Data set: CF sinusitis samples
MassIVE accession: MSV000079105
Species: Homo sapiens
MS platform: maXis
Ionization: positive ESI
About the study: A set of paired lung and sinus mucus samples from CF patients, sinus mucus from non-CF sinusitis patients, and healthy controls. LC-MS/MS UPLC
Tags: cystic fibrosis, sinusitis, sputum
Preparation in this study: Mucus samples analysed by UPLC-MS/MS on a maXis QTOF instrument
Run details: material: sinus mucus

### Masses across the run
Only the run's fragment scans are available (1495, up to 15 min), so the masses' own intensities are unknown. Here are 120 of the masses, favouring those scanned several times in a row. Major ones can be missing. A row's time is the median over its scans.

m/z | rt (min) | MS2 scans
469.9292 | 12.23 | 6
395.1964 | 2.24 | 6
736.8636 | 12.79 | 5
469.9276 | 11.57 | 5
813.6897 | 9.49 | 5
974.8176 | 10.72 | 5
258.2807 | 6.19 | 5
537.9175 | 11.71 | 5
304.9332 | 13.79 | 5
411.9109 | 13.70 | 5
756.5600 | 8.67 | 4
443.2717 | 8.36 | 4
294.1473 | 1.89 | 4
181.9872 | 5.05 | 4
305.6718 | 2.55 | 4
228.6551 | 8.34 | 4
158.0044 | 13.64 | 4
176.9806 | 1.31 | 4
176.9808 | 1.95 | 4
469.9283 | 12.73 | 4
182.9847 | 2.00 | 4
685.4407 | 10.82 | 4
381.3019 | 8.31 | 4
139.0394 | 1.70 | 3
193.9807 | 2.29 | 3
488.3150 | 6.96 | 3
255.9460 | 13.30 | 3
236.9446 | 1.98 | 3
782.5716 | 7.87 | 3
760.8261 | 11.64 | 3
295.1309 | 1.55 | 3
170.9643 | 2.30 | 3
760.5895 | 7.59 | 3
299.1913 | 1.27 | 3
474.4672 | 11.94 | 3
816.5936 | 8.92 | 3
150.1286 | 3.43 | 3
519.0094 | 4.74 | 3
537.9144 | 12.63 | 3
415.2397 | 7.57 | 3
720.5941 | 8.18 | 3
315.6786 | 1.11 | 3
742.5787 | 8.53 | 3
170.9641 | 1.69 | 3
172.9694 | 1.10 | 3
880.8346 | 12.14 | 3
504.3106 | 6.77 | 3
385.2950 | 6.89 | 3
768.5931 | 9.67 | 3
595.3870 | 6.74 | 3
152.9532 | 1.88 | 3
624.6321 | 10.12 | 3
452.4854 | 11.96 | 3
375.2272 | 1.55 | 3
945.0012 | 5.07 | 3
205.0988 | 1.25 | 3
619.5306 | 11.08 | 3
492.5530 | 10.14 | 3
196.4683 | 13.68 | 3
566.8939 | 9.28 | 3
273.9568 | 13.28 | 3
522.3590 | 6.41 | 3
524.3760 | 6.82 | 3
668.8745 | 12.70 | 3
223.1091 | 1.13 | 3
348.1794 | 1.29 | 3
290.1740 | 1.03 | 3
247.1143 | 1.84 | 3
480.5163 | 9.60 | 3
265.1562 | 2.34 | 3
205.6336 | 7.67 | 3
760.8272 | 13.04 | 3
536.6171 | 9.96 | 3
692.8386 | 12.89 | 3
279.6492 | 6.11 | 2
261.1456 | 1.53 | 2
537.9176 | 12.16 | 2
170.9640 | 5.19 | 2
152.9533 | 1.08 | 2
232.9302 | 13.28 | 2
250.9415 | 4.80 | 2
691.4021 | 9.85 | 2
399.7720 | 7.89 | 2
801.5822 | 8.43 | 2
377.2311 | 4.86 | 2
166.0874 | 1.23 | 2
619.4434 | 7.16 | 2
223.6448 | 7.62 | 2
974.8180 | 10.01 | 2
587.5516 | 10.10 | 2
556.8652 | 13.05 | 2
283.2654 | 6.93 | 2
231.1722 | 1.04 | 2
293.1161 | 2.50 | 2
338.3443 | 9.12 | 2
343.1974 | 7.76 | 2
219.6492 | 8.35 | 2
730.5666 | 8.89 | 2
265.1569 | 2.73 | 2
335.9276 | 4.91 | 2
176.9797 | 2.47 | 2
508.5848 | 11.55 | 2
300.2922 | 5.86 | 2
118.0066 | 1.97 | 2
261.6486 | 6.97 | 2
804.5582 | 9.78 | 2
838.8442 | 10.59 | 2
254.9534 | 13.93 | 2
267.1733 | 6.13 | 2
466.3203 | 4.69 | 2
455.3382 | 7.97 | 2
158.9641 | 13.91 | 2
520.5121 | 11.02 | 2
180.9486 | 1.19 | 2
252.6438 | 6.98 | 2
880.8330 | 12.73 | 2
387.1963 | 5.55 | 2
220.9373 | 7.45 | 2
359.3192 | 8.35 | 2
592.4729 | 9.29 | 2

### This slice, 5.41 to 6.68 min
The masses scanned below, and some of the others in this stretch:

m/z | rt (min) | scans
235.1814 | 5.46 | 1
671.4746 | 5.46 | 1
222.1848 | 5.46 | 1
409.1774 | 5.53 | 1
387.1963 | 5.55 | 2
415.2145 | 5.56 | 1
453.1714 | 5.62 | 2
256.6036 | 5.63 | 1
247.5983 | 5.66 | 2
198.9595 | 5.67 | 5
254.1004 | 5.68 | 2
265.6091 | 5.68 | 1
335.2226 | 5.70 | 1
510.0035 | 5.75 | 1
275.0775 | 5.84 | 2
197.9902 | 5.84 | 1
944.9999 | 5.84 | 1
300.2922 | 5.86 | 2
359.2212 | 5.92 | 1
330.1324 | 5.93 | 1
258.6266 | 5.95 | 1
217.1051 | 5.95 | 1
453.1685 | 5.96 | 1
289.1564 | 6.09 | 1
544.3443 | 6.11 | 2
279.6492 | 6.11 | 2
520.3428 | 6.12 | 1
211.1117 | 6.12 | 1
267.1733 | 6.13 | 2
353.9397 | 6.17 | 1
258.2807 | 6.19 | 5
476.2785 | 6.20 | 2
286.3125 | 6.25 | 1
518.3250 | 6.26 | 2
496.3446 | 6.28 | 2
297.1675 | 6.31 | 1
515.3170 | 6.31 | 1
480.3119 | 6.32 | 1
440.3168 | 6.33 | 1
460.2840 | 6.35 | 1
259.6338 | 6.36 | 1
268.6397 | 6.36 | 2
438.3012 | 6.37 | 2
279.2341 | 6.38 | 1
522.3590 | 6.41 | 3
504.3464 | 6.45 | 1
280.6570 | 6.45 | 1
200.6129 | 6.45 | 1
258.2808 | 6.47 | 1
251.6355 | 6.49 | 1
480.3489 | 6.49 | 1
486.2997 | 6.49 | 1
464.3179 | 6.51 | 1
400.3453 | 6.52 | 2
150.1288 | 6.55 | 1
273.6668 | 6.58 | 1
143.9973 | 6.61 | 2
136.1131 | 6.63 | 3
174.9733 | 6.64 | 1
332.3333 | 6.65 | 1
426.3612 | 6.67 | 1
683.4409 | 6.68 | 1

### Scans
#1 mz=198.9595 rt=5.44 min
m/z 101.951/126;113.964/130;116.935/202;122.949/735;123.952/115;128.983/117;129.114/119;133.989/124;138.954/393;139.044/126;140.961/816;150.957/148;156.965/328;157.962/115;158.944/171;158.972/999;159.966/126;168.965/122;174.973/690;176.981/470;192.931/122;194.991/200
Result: Likely inorganic or metal-containing ion.

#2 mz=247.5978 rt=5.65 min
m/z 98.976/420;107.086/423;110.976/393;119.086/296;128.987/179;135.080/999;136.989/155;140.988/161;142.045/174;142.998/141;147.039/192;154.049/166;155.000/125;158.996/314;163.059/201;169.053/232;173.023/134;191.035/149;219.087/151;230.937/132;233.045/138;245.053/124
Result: No annotation.

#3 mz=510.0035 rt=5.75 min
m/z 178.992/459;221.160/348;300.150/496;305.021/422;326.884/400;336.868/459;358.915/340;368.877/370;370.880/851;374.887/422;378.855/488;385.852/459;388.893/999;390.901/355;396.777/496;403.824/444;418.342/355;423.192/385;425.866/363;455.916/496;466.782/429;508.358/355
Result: Likely inorganic or metal-containing ion.

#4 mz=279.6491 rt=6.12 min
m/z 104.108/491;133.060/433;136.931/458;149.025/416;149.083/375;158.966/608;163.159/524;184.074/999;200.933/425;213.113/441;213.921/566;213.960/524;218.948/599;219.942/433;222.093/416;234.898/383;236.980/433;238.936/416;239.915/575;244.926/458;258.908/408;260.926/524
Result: Likely inorganic or metal-containing ion.

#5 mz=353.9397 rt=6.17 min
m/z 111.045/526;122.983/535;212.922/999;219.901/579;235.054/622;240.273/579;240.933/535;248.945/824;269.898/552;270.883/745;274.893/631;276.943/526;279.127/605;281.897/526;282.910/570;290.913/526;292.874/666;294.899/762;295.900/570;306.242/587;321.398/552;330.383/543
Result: Likely inorganic or metal-containing ion.

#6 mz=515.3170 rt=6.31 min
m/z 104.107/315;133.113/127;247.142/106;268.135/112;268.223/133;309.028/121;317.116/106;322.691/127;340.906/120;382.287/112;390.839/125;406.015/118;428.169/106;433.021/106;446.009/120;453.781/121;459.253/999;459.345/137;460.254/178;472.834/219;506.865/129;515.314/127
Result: Neutral losses: C4H8 to 459.253.

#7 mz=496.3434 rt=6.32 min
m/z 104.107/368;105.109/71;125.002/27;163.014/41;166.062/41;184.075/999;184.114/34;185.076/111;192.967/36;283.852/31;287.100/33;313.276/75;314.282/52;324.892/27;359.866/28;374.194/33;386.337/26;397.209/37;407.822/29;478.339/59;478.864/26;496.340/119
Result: Fragments are those of a lysophosphatidylcholine. Mass fits LPC 16:0, C24H50NO7P, as [M+H]+.
Peak assignments:
- 496.340 precursor
- 313.276 C19H37O3+ loss of C5H14NO4P
- 184.075 C5H15NO4P+
- 104.107 C5H14NO+

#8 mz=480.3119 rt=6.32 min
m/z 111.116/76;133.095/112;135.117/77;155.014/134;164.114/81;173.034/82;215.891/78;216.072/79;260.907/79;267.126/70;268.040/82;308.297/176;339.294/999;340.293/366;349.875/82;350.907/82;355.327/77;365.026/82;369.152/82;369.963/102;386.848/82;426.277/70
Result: Lipid: LPE 18:1 (C23H46NO7P, [M+H]+).
Peak assignments:
- 308.297 C20H38NO+ loss of C3H9O6P
- 135.117 C10H15+

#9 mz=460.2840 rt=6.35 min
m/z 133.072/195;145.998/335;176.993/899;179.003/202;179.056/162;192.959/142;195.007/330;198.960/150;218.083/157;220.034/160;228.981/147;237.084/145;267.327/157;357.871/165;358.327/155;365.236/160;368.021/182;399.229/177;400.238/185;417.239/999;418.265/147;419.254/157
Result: A weak lead: LPE O-16:1, C21H44NO6P, [M+Na]+.

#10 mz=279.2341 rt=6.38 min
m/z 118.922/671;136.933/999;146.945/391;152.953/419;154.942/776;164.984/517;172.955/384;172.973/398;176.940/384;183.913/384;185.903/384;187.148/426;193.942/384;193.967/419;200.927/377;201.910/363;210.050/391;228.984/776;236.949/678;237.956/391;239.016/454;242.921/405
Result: Best ion formula, uncertain: C18H31O2+. Much of the strong signal is not assigned to this ion.

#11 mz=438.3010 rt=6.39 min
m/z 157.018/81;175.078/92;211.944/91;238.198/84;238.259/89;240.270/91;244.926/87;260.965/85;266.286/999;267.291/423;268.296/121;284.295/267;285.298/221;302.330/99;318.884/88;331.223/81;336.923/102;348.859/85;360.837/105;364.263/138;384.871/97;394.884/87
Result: Elutes with scan 9, and together they fit one molecule, C21H44NO6P, as [M+Na]+ there and [M+H]+ here. The ion is then C21H45NO6P+.
Chance of each structure for C21H44NO6P [M+H]+:
- CCCCCCCCCCCCCCCC(O)C(COP(=O)(O)OC)NC(C)=O 0.14
- other 0.86
Peak assignments:
- 364.263 C18H39NO4P+ loss of C3H6O2
- 284.295 C18H38NO+ loss of C3H7O5P
- 266.286 C18H36N+ loss of C3H9O6P
- 240.270 C16H34N+ loss of C5H11O6P

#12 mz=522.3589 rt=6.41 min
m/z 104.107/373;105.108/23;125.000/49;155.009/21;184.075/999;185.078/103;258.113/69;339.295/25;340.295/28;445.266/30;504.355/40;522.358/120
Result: LPC 18:1, C26H52NO7P, [M+H]+; lysophosphatidylcholine by its class-specific fragments. Double-bond position and branching are not determined.
Peak assignments:
- 522.358 precursor
- 184.075 C5H15NO4P+
- 125.000 C2H6O4P+
- 104.107 C5H14NO+

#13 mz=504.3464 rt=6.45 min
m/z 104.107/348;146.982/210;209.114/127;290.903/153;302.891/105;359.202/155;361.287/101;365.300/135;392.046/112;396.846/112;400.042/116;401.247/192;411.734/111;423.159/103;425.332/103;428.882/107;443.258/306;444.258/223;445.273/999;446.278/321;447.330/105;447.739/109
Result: Ion C24H52NNaO6P+, likely [M+Na]+ of C24H52NO6P; structure open.

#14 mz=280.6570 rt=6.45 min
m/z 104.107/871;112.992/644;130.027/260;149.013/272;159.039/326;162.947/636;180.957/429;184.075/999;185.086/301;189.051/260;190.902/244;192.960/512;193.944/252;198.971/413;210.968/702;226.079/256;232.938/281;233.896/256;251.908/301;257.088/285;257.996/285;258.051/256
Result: Likely inorganic or metal-containing ion. A better scan would help confirm this.

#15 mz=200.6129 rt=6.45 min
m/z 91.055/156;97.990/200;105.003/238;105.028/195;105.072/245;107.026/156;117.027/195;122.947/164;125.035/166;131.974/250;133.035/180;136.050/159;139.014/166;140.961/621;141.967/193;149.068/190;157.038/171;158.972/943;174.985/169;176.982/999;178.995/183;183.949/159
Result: No annotation.

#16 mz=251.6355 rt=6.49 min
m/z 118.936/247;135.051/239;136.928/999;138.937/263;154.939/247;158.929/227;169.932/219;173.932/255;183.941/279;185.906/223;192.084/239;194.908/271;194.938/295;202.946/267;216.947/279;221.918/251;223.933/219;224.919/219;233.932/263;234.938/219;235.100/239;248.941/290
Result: Likely inorganic or metal-containing ion.

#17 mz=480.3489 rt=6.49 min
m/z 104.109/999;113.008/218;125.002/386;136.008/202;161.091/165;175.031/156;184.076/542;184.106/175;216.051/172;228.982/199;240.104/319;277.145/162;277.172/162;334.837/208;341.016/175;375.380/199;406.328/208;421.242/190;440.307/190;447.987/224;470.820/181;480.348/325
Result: Ion formula C24H51NO6P+; adduct and structure open. Much of the strong signal is not assigned to this ion.

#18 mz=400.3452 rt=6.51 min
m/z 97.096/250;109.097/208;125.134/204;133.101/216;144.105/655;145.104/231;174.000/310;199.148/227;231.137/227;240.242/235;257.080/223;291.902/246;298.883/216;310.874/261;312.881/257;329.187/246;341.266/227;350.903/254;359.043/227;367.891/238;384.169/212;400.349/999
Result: Unassigned.

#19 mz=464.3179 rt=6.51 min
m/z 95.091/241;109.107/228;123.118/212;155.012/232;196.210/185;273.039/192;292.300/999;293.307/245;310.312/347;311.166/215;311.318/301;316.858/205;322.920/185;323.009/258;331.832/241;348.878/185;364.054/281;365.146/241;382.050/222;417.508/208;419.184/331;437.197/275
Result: Best ion formula, uncertain: C23H47NO6P+. Much of the strong signal is not assigned to this ion.

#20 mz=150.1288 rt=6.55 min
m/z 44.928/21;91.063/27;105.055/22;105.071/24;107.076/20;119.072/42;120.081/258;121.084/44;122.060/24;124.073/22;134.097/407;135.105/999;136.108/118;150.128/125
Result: Ranked ion formulas (unconfirmed): C10H16N+, score 0.84. Top candidate: [M+H]+ of C10H15N. If C10H16N+: peaks explained: 134.097 C9H12N+, 120.081 C8H10N+.

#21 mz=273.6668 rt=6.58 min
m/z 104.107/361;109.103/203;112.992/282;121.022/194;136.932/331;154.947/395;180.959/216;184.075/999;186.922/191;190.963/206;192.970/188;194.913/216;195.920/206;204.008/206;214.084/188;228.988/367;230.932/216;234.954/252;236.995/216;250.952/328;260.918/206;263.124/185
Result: Likely inorganic or metal-containing ion.

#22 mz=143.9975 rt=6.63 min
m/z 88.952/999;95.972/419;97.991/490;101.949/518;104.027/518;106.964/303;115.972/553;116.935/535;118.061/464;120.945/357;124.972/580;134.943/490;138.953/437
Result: Likely inorganic or metal-containing ion.

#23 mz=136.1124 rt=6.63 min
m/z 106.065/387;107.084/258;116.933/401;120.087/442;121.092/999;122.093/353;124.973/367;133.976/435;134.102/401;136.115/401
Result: Best ion formula, uncertain: C9H14N+. A better scan would help confirm this. Much of the strong signal is not assigned to this ion.

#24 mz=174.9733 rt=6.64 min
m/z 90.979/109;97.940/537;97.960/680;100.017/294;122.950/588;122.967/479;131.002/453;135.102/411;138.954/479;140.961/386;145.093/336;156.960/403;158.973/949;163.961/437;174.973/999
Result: Likely inorganic or metal-containing ion.

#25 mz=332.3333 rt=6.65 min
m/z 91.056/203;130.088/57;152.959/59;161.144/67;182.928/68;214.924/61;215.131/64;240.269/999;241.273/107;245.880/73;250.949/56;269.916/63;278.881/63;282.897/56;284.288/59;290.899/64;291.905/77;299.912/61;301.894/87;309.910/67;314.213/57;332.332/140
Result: Tentatively Benzyl-dimethyl-tetradecylammonium, CCCCCCCCCCCCCC[N+](C)(C)Cc1ccccc1 or a related isomer (C23H42N, [M]+).
Peak assignments:
- 332.332 precursor
- 240.269 C16H34N+ loss of C7H8

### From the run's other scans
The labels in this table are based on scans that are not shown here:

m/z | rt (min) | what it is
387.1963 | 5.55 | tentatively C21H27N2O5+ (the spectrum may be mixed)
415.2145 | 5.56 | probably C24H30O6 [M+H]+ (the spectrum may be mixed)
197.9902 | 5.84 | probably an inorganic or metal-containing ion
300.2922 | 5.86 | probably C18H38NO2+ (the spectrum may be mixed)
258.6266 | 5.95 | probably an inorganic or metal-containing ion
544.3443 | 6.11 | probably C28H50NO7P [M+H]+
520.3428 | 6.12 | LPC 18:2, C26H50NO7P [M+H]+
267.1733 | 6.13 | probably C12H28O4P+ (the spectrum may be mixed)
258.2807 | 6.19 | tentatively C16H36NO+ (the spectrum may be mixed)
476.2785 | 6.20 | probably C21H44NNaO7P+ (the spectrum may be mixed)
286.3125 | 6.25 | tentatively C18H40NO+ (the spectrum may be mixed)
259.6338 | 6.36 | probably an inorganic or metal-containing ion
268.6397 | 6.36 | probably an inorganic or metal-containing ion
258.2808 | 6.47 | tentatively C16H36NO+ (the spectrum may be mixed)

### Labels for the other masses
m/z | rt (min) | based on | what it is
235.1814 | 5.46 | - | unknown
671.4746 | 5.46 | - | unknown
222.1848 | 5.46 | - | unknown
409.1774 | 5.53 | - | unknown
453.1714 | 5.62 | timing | probably [M+K]+ of the molecule that gives 415.2145 (C24H30O6)
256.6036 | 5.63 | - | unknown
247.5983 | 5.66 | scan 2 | unknown
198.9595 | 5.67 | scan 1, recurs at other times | probably an inorganic or metal-containing ion (perhaps background, or a peak's tail)
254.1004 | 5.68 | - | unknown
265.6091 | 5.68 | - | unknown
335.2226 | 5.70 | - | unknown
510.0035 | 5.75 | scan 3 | probably an inorganic or metal-containing ion
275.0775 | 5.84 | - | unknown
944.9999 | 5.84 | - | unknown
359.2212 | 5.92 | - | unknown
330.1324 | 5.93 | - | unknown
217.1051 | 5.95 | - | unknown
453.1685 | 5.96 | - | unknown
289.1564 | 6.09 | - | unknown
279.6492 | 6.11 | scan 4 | probably an inorganic or metal-containing ion
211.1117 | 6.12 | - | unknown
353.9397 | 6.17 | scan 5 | probably an inorganic or metal-containing ion
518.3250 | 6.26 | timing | probably [M+Na]+ of the molecule that gives 496.3446 (LPC 16:0)
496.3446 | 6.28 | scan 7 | LPC 16:0, C24H50NO7P [M+H]+
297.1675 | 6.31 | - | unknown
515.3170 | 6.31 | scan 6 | unknown
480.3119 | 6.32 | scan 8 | LPE 18:1, C23H46NO7P [M+H]+
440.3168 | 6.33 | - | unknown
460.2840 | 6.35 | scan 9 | tentatively LPE O-16:1, C21H44NO6P [M+Na]+
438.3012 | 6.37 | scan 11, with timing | probably [M+H]+ of the molecule that gives 460.2840 (tentatively LPE O-16:1)
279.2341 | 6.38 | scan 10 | tentatively C18H31O2+ (the spectrum may be mixed)
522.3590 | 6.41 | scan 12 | LPC 18:1, C26H52NO7P [M+H]+
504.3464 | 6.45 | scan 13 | probably C24H52NO6P [M+Na]+
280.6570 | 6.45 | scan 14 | probably an inorganic or metal-containing ion
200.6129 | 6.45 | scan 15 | unknown
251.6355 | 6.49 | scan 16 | probably an inorganic or metal-containing ion
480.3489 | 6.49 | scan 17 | probably C24H51NO6P+ (the spectrum may be mixed)
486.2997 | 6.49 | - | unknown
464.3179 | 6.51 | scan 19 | tentatively C23H47NO6P+ (the spectrum may be mixed)
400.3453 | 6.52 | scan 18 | unknown
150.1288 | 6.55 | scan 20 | unknown
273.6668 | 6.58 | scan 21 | probably an inorganic or metal-containing ion
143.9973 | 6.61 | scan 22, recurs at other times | probably an inorganic or metal-containing ion (perhaps background, or a peak's tail)
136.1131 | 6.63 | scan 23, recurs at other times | tentatively C9H14N+ (the spectrum may be mixed) (perhaps background, or a peak's tail)
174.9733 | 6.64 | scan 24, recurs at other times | probably an inorganic or metal-containing ion (perhaps background, or a peak's tail)
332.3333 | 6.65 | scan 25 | tentatively Benzyl-dimethyl-tetradecylammonium or an isomer, C23H42N [M]+, usually a lab contaminant
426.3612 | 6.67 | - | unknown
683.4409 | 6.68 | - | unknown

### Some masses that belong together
- At 5.56 min, 2 masses probably come from one molecule, C24H30O6: 415.2145 [M+H]+ and 453.1714 [M+K]+.
- At 6.28 min, 2 masses probably come from one molecule, LPC 16:0 (C24H50NO7P): 496.3446 [M+H]+ and 518.3250 [M+Na]+.
- At 6.35 min, 2 masses probably come from one molecule, tentatively LPE O-16:1 (C21H44NO6P): 460.2840 [M+Na]+ and 438.3012 [M+H]+.